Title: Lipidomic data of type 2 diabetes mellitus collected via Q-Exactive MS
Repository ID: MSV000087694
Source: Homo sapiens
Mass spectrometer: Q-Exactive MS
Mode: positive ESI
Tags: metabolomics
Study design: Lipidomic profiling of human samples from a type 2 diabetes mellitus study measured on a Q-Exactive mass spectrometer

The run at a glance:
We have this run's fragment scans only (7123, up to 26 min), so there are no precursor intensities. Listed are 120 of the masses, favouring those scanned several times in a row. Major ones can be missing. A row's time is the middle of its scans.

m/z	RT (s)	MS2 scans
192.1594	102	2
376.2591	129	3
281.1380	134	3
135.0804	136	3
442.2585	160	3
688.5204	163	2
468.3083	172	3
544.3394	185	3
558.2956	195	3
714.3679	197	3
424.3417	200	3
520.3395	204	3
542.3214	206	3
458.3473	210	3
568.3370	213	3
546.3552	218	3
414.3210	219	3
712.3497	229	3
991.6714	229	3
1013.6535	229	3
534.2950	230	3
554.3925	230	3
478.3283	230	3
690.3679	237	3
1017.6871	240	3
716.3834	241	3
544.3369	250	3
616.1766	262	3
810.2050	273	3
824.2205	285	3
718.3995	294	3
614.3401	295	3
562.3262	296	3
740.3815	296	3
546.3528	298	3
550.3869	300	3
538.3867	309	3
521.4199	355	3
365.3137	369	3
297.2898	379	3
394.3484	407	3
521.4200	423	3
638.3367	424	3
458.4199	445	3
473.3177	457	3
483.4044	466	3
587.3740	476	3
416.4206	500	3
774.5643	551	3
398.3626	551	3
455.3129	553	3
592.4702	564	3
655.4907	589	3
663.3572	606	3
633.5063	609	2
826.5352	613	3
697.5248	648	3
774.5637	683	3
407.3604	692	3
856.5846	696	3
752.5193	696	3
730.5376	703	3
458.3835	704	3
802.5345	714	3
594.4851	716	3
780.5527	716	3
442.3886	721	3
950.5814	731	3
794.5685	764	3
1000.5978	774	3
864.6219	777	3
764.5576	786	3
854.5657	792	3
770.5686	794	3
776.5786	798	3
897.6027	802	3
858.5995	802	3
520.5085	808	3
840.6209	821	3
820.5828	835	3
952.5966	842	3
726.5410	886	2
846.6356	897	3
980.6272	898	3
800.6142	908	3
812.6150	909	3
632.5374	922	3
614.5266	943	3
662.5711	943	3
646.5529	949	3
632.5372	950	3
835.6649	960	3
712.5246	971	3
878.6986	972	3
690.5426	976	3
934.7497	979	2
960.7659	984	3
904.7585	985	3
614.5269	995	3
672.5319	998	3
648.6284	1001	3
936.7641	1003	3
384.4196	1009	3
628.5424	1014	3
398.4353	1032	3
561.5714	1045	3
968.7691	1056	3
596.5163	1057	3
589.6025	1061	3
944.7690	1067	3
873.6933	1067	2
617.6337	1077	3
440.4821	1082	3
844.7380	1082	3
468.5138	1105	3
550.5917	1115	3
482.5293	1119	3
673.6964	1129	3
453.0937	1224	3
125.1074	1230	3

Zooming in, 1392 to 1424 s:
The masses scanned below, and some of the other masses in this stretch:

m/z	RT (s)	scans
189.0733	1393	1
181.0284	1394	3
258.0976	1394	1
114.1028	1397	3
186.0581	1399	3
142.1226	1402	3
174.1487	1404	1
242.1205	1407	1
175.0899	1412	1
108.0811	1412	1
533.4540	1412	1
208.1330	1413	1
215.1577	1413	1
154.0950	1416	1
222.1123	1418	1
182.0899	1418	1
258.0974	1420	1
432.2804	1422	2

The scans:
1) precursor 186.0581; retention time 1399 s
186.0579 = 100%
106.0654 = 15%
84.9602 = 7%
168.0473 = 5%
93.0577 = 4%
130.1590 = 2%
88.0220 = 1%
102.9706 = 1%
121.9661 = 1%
Tentative composition C8H12NO2S+. May be an in-source fragment. Confidence 0.76.
Annotated peaks: 186.0579 C8H12NO2S+ precursor; 168.0473 C8H10NOS+; 106.0654 C7H8N+; 93.0577 C6H7N+•; 88.0220 C3H6NS+

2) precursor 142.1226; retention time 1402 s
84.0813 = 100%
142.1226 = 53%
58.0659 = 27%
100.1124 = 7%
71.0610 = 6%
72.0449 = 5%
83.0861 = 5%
Ion C8H16NO+, likely [M+H]+ of C8H15NO; structure open. Confidence 0.72.
Annotated peaks: 142.1226 C8H16NO+ precursor; 100.1124 C6H14N+; 84.0813 C5H10N+; 83.0861 C6H11+; 72.0449 C3H6NO+; 58.0659 C3H8N+

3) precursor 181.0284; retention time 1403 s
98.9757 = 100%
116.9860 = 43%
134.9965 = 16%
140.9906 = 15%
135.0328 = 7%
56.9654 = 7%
Reads as inorganic or metal-containing ion. Confidence 0.80.

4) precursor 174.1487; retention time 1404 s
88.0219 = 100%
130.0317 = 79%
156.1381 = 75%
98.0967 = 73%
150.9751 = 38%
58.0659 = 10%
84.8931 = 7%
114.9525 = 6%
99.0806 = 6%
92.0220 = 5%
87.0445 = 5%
Composition C9H20NO2+; not identified further. Some main peaks are unassigned, so the spectrum may be mixed.

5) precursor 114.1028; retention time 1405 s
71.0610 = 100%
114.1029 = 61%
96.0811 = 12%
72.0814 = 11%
Ion C5H12N3+, likely [M+H]+ of C5H11N3; structure open. Confidence 0.71.
Annotated peaks: 114.1029 C5H12N3+ precursor; 72.0814 C4H10N+; 71.0610 C3H7N2+

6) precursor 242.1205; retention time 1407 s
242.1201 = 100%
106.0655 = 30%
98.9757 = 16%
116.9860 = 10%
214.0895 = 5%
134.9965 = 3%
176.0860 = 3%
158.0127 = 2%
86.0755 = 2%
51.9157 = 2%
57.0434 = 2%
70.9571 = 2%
Losses from the precursor: C2H4 to 214.0895. By mass alone: 106.0655 C7H8N+. No formula scored well. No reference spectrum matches.

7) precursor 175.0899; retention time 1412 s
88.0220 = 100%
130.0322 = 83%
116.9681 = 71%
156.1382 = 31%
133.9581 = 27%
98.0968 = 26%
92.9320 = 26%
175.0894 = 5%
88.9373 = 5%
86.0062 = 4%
Ion C7H15N2OS+, likely [M+H]+ of C7H14N2OS; structure open. Confidence 0.73.
Chance of each structure for C7H14N2OS [M+H]+: N,N-dimethylmorpholine-4-carbothioamide, CN(C)C(=S)N1CCOCC1 (39%); other (61%)
Annotated peaks: 175.0894 C7H15N2OS+ precursor; 130.0322 C5H8NOS+; 98.0968 C6H12N+; 88.0220 C3H6NS+; 86.0062 C3H4NS+

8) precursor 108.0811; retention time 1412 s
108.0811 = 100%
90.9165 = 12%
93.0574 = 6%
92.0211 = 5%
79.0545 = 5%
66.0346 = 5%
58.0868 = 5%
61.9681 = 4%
Composition C7H10N+; not identified further. This scan alone may not settle the call.

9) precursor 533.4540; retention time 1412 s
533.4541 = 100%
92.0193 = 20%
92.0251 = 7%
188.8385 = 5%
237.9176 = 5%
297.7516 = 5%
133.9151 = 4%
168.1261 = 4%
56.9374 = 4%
Composition C32H62NaO4+; not identified further. This ion alone may not settle the call.

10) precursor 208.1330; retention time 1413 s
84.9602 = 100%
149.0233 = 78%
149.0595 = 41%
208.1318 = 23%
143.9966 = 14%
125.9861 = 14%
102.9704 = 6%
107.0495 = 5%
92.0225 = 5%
Tentative composition C12H18NO2+. Some main peaks are unassigned, so the spectrum may be mixed.

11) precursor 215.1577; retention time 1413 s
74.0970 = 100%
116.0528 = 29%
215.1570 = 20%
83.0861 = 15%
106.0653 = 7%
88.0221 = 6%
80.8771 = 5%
[M+H]+ of C11H22N2S; best candidate, uncertain: 3-cyclohexyl-1,1-diethylthiourea, CCN(CC)C(=S)NC1CCCCC1. Confidence 0.58. Likely class: Thioureas.
Chance of each structure for C11H22N2S [M+H]+: 3-cyclohexyl-1,1-diethylthiourea, CCN(CC)C(=S)NC1CCCCC1 (58%); other (42%)
Annotated peaks: 215.1570 C11H23N2S+ precursor; 116.0528 C5H10NS+; 106.0653 C7H8N+; 88.0221 C3H6NS+; 83.0861 C6H11+; 74.0970 C4H12N+

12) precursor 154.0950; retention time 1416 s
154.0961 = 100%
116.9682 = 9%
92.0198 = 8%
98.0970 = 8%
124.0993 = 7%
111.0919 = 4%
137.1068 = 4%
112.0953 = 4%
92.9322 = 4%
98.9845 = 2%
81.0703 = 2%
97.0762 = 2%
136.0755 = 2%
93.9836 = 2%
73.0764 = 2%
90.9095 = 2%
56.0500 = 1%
By mass alone: 73.0764 C3H9N2+, 56.0500 C3H6N+. No formula scored well. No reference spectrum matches.

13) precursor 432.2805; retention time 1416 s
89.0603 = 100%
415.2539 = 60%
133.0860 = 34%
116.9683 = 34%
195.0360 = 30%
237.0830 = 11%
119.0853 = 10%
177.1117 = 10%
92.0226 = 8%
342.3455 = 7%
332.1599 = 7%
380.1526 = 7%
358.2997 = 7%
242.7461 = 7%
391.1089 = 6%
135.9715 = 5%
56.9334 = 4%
[M+NH4]+ of C18H38O10; best candidate, uncertain: Nonaethylene glycol, OCCOCCOCCOCCOCCOCCOCCOCCOCCO. This scan alone may not settle the call. Confidence 0.63.
Chance of each structure for C18H38O10 [M+NH4]+: Nonaethylene glycol, OCCOCCOCCOCCOCCOCCOCCOCCOCCO (63%); other (37%)
Annotated peaks: 415.2539 C18H39O10+; 177.1117 C8H17O4+; 133.0860 C6H13O3+; 119.0853 C9H11+; 89.0603 C4H9O2+

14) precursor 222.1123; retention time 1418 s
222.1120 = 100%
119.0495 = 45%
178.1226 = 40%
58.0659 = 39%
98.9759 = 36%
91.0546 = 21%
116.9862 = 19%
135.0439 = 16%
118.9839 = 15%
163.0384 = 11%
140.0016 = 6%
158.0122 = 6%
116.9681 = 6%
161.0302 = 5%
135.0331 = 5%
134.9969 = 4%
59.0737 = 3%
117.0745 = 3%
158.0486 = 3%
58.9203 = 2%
Tentative composition C12H16NO3+. Confidence 0.82.
Annotated peaks: 222.1120 C12H16NO3+ precursor; 178.1226 C11H16NO+; 163.0384 C9H7O3+; 135.0439 C8H7O2+; 119.0495 C8H7O+; 91.0546 C7H7+; 58.0659 C3H8N+

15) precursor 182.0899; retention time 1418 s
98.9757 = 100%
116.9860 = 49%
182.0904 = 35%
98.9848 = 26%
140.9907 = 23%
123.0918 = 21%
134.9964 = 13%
Tentative composition C6H13N3NaO2+. This ion alone may not settle the call. Some main peaks are unassigned, so the spectrum may be mixed.

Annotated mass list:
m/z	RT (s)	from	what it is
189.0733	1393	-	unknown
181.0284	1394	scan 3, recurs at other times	probably an inorganic or metal-containing ion (perhaps background, or a peak's tail)
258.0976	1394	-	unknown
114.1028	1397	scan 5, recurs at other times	probably C5H11N3 [M+H]+ (perhaps background, or a peak's tail)
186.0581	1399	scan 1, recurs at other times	tentatively C8H12NO2S+ (perhaps background, or a peak's tail)
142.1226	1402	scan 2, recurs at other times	probably C8H15NO [M+H]+ (perhaps background, or a peak's tail)
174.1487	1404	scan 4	probably C9H20NO2+ (the spectrum may be mixed)
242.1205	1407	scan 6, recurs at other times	unknown (perhaps background, or a peak's tail)
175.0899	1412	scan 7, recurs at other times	probably C7H14N2OS [M+H]+ (perhaps background, or a peak's tail)
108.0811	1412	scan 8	probably C7H10N+
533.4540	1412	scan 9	probably C32H62NaO4+
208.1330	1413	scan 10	tentatively C12H18NO2+ (the spectrum may be mixed)
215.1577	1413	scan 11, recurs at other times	tentatively 3-cyclohexyl-1,1-diethylthiourea, C11H22N2S [M+H]+, usually a lab contaminant (perhaps background, or a peak's tail)
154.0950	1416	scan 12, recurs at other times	unknown (perhaps background, or a peak's tail)
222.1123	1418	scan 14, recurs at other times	tentatively C12H16NO3+ (perhaps background, or a peak's tail)
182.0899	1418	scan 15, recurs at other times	tentatively C6H13N3NaO2+ (the spectrum may be mixed) (perhaps background, or a peak's tail)
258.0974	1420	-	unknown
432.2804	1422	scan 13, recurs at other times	tentatively Nonaethylene glycol, C18H38O10 [M+NH4]+, usually a lab contaminant (perhaps background, or a peak's tail)